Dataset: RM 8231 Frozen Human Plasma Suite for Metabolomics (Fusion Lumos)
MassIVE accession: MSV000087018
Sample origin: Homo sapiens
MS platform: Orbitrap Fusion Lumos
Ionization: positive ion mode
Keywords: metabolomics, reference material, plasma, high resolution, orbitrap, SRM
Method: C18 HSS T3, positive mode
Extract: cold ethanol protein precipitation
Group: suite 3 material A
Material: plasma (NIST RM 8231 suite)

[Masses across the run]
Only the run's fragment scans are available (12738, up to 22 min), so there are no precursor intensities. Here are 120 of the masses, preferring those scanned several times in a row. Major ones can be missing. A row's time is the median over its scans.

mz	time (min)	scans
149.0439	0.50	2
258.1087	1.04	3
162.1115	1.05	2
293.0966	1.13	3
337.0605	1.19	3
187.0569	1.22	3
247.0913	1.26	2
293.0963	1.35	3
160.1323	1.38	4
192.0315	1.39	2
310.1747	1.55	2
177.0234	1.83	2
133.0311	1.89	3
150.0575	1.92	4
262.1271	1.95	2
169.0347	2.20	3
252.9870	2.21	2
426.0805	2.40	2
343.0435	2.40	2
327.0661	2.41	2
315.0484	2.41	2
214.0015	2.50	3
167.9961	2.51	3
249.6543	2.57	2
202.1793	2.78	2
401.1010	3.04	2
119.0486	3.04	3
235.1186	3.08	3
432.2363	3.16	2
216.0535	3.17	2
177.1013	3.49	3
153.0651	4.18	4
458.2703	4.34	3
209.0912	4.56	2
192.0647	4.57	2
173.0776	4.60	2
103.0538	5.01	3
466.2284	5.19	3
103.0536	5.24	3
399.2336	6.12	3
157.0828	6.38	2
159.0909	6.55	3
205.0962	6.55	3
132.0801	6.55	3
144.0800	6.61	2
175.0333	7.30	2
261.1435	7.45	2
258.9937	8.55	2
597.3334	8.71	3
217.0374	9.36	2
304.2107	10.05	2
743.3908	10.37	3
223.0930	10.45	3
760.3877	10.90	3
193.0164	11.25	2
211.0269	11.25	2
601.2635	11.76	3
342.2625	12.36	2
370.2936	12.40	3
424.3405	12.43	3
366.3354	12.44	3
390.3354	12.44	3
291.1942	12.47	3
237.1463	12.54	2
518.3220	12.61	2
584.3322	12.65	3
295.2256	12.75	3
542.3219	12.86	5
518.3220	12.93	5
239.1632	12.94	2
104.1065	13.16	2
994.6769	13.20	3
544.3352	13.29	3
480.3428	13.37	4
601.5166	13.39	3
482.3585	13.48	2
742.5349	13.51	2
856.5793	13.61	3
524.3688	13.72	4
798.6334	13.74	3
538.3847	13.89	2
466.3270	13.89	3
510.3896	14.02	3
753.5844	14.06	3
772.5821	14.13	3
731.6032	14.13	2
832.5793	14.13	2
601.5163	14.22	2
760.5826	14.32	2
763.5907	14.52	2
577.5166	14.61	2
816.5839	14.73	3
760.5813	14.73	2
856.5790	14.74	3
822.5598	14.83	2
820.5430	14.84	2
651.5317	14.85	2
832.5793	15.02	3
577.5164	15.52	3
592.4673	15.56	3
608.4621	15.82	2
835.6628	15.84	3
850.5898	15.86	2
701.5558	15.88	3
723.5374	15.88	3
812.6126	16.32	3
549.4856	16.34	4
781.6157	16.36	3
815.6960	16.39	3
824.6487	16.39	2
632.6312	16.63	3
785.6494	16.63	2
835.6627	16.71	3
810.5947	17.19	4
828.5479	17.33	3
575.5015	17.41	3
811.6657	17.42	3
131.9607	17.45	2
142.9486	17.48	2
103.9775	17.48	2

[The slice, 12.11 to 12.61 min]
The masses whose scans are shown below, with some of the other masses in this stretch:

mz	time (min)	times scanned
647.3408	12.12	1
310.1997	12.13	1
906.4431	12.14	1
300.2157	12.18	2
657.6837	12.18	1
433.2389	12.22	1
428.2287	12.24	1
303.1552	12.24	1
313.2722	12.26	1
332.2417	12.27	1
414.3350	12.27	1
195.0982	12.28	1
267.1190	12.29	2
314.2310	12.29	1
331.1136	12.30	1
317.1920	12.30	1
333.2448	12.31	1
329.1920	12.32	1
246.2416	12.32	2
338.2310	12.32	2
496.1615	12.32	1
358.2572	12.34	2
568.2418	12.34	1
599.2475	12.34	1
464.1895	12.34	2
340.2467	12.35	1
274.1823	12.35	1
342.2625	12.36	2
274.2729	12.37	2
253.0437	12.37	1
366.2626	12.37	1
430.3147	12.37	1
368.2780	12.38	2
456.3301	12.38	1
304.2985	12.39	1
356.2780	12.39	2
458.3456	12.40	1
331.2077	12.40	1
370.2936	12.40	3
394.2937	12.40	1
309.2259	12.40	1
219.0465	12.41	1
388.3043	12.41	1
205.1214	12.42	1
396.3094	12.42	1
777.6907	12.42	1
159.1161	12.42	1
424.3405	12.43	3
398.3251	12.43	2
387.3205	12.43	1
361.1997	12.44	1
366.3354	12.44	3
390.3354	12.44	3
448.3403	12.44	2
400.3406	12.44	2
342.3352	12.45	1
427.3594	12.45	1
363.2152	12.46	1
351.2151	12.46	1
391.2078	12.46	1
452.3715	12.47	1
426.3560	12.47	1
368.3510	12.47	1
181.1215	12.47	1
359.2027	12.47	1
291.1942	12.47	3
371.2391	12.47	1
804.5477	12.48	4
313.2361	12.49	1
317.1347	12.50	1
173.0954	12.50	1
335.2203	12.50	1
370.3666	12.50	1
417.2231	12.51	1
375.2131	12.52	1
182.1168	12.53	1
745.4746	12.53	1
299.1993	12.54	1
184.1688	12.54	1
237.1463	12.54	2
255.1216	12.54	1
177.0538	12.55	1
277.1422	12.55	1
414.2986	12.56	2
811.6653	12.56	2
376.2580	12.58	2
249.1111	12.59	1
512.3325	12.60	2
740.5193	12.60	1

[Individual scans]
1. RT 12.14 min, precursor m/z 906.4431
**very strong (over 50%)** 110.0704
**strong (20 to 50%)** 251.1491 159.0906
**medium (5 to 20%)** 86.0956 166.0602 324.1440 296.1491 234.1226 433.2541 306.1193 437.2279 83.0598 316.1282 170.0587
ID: Tentative composition C43H60N11O11+. Estimated probability 0.55.
Assigned peaks:
324.1440 = C17H18N5O2+
316.1282 = C17H14N7+
306.1193 = C14H12N9+
296.1491 = C16H18N5O+
251.1491 = C12H19N4O2+
234.1226 = C12H16N3O2+
170.0587 = C11H8NO+
166.0602 = C7H8N3O2+
159.0906 = C10H11N2+
110.0704 = C5H8N3+
86.0956 = C5H12N+
83.0598 = C4H7N2+

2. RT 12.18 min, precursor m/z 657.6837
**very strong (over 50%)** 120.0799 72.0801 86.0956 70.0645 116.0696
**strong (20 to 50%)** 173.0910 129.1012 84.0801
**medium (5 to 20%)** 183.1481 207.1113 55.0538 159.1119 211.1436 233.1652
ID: By mass alone: 173.0910 C7H13N2O3+, 159.1119 C7H15N2O2+, 129.1012 C6H13N2O+, 120.0799 C8H10N+, 116.0696 C5H10NO2+, 86.0956 C5H12N+, 84.0801 C5H10N+, 72.0801 C4H10N+, 70.0645 C4H8N+, 55.0538 C4H7+. Possible markers: 120.0799 (phenylalanine immonium), 84.0801 (lysine or pipecolate immonium), 70.0645 (proline immonium).

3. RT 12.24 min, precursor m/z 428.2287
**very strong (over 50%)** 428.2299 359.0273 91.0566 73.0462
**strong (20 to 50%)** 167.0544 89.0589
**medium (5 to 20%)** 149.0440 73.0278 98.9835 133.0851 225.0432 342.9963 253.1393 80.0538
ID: Likely siloxane background ion. Estimated probability 0.95.

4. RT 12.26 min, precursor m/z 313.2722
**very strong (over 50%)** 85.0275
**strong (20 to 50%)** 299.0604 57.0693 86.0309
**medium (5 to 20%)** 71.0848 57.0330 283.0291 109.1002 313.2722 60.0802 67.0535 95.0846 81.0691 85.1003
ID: Composition C19H37O3+; not identified further. May be an in-source fragment. Estimated probability 0.99.
Assigned peaks:
313.2722 = C19H37O3+ precursor
109.1002 = C8H13+
95.0846 = C7H11+
85.1003 = C6H13+
85.0275 = C4H5O2+
81.0691 = C6H9+
71.0848 = C5H11+
67.0535 = C5H7+
57.0693 = C4H9+
57.0330 = C3H5O+

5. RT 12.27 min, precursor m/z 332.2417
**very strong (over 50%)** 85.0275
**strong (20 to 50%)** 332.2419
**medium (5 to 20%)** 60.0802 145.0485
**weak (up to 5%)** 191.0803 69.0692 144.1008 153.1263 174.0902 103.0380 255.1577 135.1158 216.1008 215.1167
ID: Level 3: CAR 10:0;O | C17H33NO5 | [M+H]+. Only the carbons, unsaturation and extra oxygens of the chain are known.
Assigned peaks:
332.2419 = C17H34NO5+ precursor
145.0485 = C6H9O4+
85.0275 = C4H5O2+
69.0692 = C5H9+
60.0802 = C3H10N+

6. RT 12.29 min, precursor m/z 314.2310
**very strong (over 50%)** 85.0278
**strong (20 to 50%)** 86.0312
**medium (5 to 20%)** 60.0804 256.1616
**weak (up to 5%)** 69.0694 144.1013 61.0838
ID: acylcarnitine; CAR 10:1; C17H31NO4; [M+H]+.
Assigned peaks:
85.0278 = C4H5O2+
60.0804 = C3H10N+

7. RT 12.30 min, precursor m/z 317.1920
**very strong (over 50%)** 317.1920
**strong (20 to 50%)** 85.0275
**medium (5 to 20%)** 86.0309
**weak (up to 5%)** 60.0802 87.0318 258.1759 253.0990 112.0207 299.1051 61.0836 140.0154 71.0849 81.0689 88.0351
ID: Tentative composition C14H30NaO6+. Another ion of the same compound would help confirm this. Estimated probability 0.81.
Assigned peaks:
317.1920 = C14H30NaO6+ precursor
85.0275 = C4H5O2+

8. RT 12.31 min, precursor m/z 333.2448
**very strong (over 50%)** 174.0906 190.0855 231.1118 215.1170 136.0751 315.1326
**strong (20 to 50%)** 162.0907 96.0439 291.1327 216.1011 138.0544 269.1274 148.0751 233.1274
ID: Composition C17H34NO5+; not identified further. What was isolated is the M+1 isotope of that ion.

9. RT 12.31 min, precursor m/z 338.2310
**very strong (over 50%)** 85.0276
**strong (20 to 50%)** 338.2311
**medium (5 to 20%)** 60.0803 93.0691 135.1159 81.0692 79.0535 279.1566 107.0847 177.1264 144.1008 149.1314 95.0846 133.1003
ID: Fragments are those of a acylcarnitine. Mass fits CAR 12:3, C19H31NO4, as [M+H]+.
Assigned peaks:
338.2311 = C19H32NO4+ precursor
279.1566 = C16H23O4+ (C3H9N lost)
177.1264 = C12H17O+
149.1314 = C11H17+
144.1008 = C7H14NO2+
135.1159 = C10H15+
133.1003 = C10H13+
107.0847 = C8H11+
95.0846 = C7H11+
93.0691 = C7H9+
85.0276 = C4H5O2+
81.0692 = C6H9+
79.0535 = C6H7+
60.0803 = C3H10N+

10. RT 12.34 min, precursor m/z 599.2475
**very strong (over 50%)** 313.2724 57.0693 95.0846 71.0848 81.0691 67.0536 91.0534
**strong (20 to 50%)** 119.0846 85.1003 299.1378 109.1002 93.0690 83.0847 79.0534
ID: Ion C33H35N4O7+, likely [M+H]+ of C33H34N4O7; structure open. This scan alone may not settle the call. Estimated probability 0.77.
Assigned peaks:
299.1378 = C17H19N2O3+
119.0846 = C9H11+
109.1002 = C8H13+
95.0846 = C7H11+
93.0690 = C7H9+
91.0534 = C7H7+
85.1003 = C6H13+
83.0847 = C6H11+
81.0691 = C6H9+
79.0534 = C6H7+
71.0848 = C5H11+
67.0536 = C5H7+
57.0693 = C4H9+

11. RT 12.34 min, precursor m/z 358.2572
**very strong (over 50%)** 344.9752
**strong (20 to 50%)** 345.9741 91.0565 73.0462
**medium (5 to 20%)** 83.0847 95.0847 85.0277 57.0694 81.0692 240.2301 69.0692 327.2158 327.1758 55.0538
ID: Composition C19H36NO5+; not identified further. This scan alone may not settle the call. Much of the strong signal is not assigned to this ion.

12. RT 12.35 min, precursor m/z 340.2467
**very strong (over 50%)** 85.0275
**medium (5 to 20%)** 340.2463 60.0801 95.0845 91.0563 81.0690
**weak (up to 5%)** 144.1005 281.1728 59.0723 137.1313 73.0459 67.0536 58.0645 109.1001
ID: acylcarnitine; CAR 12:2; C19H33NO4; [M+H]+.
Assigned peaks:
340.2463 = C19H34NO4+ precursor
95.0845 = C7H11+
85.0275 = C4H5O2+
81.0690 = C6H9+
60.0801 = C3H10N+

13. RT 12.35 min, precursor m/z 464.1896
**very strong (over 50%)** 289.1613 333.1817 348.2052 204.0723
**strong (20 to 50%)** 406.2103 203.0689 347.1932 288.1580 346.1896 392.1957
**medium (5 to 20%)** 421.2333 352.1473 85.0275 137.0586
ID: Tentative composition C23H30NO9+. Much of the strong signal is not assigned to this ion.

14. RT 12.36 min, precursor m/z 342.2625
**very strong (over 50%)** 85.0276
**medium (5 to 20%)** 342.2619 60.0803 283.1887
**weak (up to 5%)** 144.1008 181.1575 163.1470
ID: Lipid: CAR 12:1 (C19H35NO4, [M+H]+).
Assigned peaks:
342.2619 = C19H36NO4+ precursor
283.1887 = C16H27O4+ (C3H9N lost)
85.0276 = C4H5O2+
60.0803 = C3H10N+

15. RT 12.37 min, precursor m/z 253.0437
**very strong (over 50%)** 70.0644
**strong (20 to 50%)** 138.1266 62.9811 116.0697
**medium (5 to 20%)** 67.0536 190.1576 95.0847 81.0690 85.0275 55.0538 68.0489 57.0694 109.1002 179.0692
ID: By mass alone: 85.0275 C4H5O2+, 70.0644 C4H8N+, 68.0489 C4H6N+, 67.0536 C5H7+, 55.0538 C4H7+. Possible markers: 70.0644 (proline immonium).

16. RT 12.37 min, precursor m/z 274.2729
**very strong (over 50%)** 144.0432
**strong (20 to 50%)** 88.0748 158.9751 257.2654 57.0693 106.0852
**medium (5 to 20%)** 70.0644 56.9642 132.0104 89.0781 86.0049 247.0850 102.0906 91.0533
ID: Composition C16H36NO2+; not identified further.

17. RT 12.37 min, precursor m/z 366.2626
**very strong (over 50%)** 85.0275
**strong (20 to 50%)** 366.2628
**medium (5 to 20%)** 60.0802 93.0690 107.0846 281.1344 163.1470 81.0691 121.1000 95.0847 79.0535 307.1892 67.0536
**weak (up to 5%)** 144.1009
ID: Fragments are those of a acylcarnitine. Mass fits CAR 14:3, C21H35NO4, as [M+H]+.
Assigned peaks:
366.2628 = C21H36NO4+ precursor
163.1470 = C12H19+
144.1009 = C7H14NO2+
121.1000 = C9H13+
107.0846 = C8H11+
95.0847 = C7H11+
93.0690 = C7H9+
85.0275 = C4H5O2+
81.0691 = C6H9+
79.0535 = C6H7+
67.0536 = C5H7+
60.0802 = C3H10N+

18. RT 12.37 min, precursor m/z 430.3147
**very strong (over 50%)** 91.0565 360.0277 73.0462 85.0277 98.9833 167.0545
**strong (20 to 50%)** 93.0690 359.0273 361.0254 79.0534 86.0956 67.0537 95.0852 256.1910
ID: [M+H]+ of CAR 16:1;O2, C23H43NO6 (rule-based lipid annotation).
Assigned peaks:
167.0545 = C5H11O6+
95.0852 = C7H11+
93.0690 = C7H9+
86.0956 = C5H12N+
85.0277 = C4H5O2+
79.0534 = C6H7+
67.0537 = C5H7+

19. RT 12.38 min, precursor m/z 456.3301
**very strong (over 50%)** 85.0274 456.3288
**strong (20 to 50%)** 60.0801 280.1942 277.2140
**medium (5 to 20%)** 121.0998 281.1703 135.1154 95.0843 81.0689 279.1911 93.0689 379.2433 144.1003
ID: Lipid: CAR 18:2;O2 (C25H45NO6, [M+H]+).
Assigned peaks:
456.3288 = C25H46NO6+ precursor
277.2140 = C18H29O2+
144.1003 = C7H14NO2+
135.1154 = C10H15+
121.0998 = C9H13+
95.0843 = C7H11+
93.0689 = C7H9+
85.0274 = C4H5O2+
81.0689 = C6H9+
60.0801 = C3H10N+

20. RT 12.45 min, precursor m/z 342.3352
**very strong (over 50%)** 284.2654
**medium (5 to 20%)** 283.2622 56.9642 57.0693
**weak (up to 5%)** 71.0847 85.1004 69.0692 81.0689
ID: Composition C21H44NO2+; not identified further. Much of the strong signal is not assigned to this ion.

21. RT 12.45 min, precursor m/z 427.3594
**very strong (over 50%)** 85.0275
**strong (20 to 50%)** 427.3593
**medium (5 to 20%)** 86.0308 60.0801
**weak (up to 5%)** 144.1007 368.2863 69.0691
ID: Composition C25H48NO4+; not identified further. Estimated probability 0.97. Likely class: Fatty Acyls. What was isolated is the M+1 isotope of that ion.

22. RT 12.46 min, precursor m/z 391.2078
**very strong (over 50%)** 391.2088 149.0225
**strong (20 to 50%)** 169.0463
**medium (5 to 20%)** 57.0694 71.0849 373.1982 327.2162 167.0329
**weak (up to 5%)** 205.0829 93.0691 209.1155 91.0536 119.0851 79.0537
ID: By mass alone: 93.0691 C7H9+, 71.0849 C5H11+, 57.0694 C4H9+. Tentative formulas, best first: C20H32NaO6+, score 0.22. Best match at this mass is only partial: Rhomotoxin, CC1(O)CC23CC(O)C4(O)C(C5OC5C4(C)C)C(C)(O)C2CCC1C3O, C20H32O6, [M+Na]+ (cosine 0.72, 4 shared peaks).

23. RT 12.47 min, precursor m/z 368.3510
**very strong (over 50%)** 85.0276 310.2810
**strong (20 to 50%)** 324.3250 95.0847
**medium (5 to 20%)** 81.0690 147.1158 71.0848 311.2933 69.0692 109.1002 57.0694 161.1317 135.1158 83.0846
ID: Ion C23H46NO2+, likely [M]+ of C23H46NO2; structure open. This scan alone may not settle the call. Estimated probability 0.79.
Assigned peaks:
161.1317 = C12H17+
147.1158 = C11H15+
135.1158 = C10H15+
109.1002 = C8H13+
95.0847 = C7H11+
85.0276 = C4H5O2+
83.0846 = C6H11+
81.0690 = C6H9+
71.0848 = C5H11+
69.0692 = C5H9+
57.0694 = C4H9+

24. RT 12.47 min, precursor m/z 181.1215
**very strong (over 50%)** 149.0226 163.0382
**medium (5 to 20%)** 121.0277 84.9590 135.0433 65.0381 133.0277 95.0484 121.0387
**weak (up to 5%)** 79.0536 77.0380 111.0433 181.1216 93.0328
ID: Composition C11H17O2+; not identified further. This scan alone may not settle the call. Much of the strong signal is not assigned to this ion.

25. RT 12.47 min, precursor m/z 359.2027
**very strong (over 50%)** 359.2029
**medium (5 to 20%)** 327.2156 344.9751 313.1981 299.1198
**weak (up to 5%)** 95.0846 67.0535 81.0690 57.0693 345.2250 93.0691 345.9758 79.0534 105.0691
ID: By mass alone: 105.0691 C8H9+, 95.0846 C7H11+, 93.0691 C7H9+, 81.0690 C6H9+, 79.0534 C6H7+, 67.0535 C5H7+, 57.0693 C4H9+.

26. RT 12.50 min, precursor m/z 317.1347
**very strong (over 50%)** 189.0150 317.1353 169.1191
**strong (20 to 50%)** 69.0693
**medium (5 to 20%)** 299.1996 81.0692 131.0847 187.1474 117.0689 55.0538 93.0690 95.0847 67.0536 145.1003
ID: [M+Na]+ of C16H22O5; a weak lead is Mono(2-ethyl-5-hydroxyhexyl)phthalate, CCC(CCC(C)O)COC(=O)c1ccccc1C(=O)O or something close to it. Estimated probability 0.51. Likely class: Benzene and substituted derivatives.
Chance of each structure for C16H22O5 [M+Na]+:
Mono(2-ethyl-5-hydroxyhexyl)phthalate, CCC(CCC(C)O)COC(=O)c1ccccc1C(=O)O (22%)
none of these (78%)
Assigned peaks:
317.1353 = C16H22NaO5+ precursor
189.0150 = C8H6NaO4+
187.1474 = C14H19+
169.1191 = C8H18NaO2+
145.1003 = C11H13+
131.0847 = C10H11+
117.0689 = C9H9+
95.0847 = C7H11+
93.0690 = C7H9+
81.0692 = C6H9+
69.0693 = C5H9+
67.0536 = C5H7+
55.0538 = C4H7+

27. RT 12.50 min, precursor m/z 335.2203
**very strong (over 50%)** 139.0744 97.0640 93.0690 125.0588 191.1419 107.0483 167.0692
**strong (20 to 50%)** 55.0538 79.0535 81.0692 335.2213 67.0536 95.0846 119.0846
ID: Composition C20H31O4+; not identified further. Estimated probability 1.00.
Assigned peaks:
335.2213 = C20H31O4+ precursor
191.1419 = C13H19O+
167.0692 = C9H11O3+
139.0744 = C8H11O2+
125.0588 = C7H9O2+
119.0846 = C9H11+
107.0483 = C7H7O+
97.0640 = C6H9O+
95.0846 = C7H11+
93.0690 = C7H9+
81.0692 = C6H9+
79.0535 = C6H7+
67.0536 = C5H7+
55.0538 = C4H7+

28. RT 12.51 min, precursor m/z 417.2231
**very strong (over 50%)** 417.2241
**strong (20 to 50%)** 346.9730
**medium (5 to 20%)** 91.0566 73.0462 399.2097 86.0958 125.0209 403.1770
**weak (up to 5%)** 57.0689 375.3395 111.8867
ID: By mass alone: 86.0958 C5H12N+, 57.0689 C4H9+. Possible markers: 86.0958 (leucine or isoleucine immonium).

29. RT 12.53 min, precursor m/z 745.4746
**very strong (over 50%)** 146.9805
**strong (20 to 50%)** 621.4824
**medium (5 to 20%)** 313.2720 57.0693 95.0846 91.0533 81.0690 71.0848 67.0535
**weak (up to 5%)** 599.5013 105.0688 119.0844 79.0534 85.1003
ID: Composition C41H71NaO8P+; not identified further. Another ion of the same compound would help confirm this. Estimated probability 0.95.
Assigned peaks:
621.4824 = C39H66NaO4+
313.2720 = C19H37O3+
146.9805 = C2H5NaO4P+
119.0844 = C9H11+
105.0688 = C8H9+
95.0846 = C7H11+
91.0533 = C7H7+
81.0690 = C6H9+
79.0534 = C6H7+
71.0848 = C5H11+
67.0535 = C5H7+
57.0693 = C4H9+

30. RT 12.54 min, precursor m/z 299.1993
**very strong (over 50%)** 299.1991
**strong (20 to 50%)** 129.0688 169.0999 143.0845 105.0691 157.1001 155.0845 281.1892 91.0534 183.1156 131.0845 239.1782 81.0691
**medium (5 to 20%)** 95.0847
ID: Composition C20H27O2+; not identified further. Estimated probability 1.00.
Assigned peaks:
299.1991 = C20H27O2+ precursor
239.1782 = C18H23+ (C2H4O2 lost)
183.1156 = C14H15+
169.0999 = C13H13+
157.1001 = C12H13+
155.0845 = C12H11+
143.0845 = C11H11+
131.0845 = C10H11+
129.0688 = C10H9+
105.0691 = C8H9+
95.0847 = C7H11+
91.0534 = C7H7+
81.0691 = C6H9+

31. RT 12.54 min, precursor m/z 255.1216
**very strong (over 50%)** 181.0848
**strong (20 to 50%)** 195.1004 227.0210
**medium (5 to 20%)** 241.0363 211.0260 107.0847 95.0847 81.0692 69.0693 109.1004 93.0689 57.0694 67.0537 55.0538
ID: Composition C13H19O5+; not identified further. Estimated probability 0.96.
Assigned peaks:
195.1004 = C11H15O3+ (C2H4O2 lost)
181.0848 = C10H13O3+ (C3H6O2 lost)
109.1004 = C8H13+
107.0847 = C8H11+
95.0847 = C7H11+
93.0689 = C7H9+
81.0692 = C6H9+
69.0693 = C5H9+
67.0537 = C5H7+
57.0694 = C4H9+
55.0538 = C4H7+

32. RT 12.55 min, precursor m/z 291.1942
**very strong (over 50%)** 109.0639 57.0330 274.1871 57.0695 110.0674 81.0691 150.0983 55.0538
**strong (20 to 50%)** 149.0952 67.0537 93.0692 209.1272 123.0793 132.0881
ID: Composition C18H27O3+; not identified further. Estimated probability 1.00.
Assigned peaks:
149.0952 = C10H13O+
123.0793 = C8H11O+
109.0639 = C7H9O+
93.0692 = C7H9+
81.0691 = C6H9+
67.0537 = C5H7+
57.0695 = C4H9+
57.0330 = C3H5O+
55.0538 = C4H7+

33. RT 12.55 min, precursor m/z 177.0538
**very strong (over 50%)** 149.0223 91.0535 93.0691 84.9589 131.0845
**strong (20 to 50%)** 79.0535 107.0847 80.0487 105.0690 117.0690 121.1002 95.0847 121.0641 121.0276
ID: Composition C10H9O3+; not identified further. May be an in-source fragment. Estimated probability 1.00.
Assigned peaks:
149.0223 = C8H5O3+ (C2H4 lost)
121.0641 = C8H9O+ (C2O2 lost)
121.0276 = C7H5O2+ (C3H4O lost)
105.0690 = C8H9+ (C2O3 lost)
93.0691 = C7H9+ (C3O3 lost)
91.0535 = C7H7+ (C3H2O3 lost)
79.0535 = C6H7+ (C4H2O3 lost)

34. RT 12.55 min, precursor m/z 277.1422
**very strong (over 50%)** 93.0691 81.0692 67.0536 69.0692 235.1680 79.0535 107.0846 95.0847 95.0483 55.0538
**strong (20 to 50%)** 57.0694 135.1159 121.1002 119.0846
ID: Composition C16H21O4+; not identified further. Estimated probability 0.95.
Assigned peaks:
135.1159 = C10H15+
121.1002 = C9H13+
119.0846 = C9H11+
107.0846 = C8H11+
95.0847 = C7H11+
95.0483 = C6H7O+
93.0691 = C7H9+
81.0692 = C6H9+
79.0535 = C6H7+
69.0692 = C5H9+
67.0536 = C5H7+
57.0694 = C4H9+
55.0538 = C4H7+

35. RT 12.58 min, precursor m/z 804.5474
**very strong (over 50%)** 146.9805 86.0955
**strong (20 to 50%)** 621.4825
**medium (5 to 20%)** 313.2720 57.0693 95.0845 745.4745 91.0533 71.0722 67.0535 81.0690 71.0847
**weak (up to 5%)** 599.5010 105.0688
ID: Ion C44H80NNaO8P+, likely [M+Na]+ of C44H80NO8P; structure open. Estimated probability 0.93.
Assigned peaks:
745.4745 = C41H71NaO8P+ (C3H9N lost)
313.2720 = C19H37O3+
146.9805 = C2H5NaO4P+
105.0688 = C8H9+
95.0845 = C7H11+
91.0533 = C7H7+
86.0955 = C5H12N+
81.0690 = C6H9+
71.0847 = C5H11+
67.0535 = C5H7+
57.0693 = C4H9+

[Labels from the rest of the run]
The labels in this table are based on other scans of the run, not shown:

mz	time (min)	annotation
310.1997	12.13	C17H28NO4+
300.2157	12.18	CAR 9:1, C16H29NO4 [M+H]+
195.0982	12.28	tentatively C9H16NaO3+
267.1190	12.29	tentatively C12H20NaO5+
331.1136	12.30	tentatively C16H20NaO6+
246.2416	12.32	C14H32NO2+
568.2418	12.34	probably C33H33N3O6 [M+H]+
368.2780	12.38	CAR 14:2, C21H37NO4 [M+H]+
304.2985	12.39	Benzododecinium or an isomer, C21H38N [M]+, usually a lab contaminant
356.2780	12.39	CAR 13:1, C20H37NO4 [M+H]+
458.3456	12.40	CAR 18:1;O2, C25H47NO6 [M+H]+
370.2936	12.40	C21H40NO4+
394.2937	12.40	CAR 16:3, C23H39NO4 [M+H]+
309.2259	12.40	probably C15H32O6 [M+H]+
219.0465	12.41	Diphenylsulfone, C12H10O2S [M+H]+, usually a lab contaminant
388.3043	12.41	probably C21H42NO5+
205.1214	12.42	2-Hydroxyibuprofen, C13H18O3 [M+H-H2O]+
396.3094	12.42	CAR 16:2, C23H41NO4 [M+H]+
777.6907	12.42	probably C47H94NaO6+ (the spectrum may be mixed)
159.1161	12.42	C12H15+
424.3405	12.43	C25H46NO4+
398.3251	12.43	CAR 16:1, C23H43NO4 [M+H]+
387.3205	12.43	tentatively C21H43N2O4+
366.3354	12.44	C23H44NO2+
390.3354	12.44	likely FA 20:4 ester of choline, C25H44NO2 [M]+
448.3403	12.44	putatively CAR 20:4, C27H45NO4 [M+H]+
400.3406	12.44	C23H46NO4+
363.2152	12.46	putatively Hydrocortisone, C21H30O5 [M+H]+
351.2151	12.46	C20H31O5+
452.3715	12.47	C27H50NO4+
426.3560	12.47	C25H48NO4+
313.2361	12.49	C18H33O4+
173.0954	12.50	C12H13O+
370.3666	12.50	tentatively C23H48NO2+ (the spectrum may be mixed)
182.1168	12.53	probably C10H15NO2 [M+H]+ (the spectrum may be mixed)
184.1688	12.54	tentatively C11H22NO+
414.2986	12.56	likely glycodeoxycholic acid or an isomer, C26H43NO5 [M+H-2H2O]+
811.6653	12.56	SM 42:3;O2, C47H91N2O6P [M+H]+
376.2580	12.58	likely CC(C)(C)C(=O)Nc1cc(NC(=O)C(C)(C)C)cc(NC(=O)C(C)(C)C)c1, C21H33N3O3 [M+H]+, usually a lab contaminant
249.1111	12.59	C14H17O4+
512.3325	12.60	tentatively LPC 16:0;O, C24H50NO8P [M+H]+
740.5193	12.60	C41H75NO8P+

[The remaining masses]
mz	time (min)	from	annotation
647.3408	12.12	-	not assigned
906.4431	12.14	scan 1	tentatively C43H60N11O11+
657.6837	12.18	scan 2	not assigned
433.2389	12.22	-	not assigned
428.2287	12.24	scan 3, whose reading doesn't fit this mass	not assigned
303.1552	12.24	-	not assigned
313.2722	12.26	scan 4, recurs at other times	C19H37O3+ (perhaps background, or a peak's tail)
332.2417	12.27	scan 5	CAR 10:0;O, C17H33NO5 [M+H]+
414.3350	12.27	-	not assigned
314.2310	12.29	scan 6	CAR 10:1, C17H31NO4 [M+H]+
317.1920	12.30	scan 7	tentatively C14H30NaO6+
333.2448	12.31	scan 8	perhaps an isotope peak of C17H34NO5+
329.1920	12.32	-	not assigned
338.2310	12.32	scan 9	CAR 12:3, C19H31NO4 [M+H]+
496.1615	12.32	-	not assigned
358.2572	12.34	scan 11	probably C19H36NO5+ (the spectrum may be mixed)
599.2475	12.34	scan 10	probably C33H34N4O7 [M+H]+
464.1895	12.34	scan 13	tentatively C23H30NO9+ (the spectrum may be mixed)
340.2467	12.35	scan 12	CAR 12:2, C19H33NO4 [M+H]+
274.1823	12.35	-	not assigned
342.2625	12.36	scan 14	CAR 12:1, C19H35NO4 [M+H]+
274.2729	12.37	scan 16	probably C16H36NO2+
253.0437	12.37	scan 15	not assigned
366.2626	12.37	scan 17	CAR 14:3, C21H35NO4 [M+H]+
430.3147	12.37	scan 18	CAR 16:1;O2, C23H43NO6 [M+H]+
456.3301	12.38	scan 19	CAR 18:2;O2, C25H45NO6 [M+H]+
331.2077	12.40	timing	probably [M+Na]+ of the molecule that gives 309.2259 (C15H32O6)
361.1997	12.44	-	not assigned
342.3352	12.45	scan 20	probably C21H44NO2+ (the spectrum may be mixed)
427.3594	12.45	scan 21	perhaps an isotope peak of C25H48NO4+
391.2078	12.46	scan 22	not assigned
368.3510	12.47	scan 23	probably C23H46NO2 [M]+
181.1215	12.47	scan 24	probably C11H17O2+ (the spectrum may be mixed)
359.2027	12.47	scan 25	not assigned
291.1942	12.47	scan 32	C18H27O3+
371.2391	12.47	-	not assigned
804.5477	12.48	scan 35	probably C44H80NO8P [M+Na]+
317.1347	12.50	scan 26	tentatively Mono(2-ethyl-5-hydroxyhexyl)phthalate or an isomer, C16H22O5 [M+Na]+, usually a lab contaminant
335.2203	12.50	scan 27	C20H31O4+
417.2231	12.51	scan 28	not assigned
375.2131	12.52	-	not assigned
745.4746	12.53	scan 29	probably C41H71NaO8P+
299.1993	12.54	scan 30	C20H27O2+
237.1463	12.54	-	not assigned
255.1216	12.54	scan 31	C13H19O5+
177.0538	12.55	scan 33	C10H9O3+
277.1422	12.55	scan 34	C16H21O4+

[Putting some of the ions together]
- At 12.40 min, 2 masses probably come from one molecule, C15H32O6: 309.2259 [M+H]+ and 331.2077 [M+Na]+.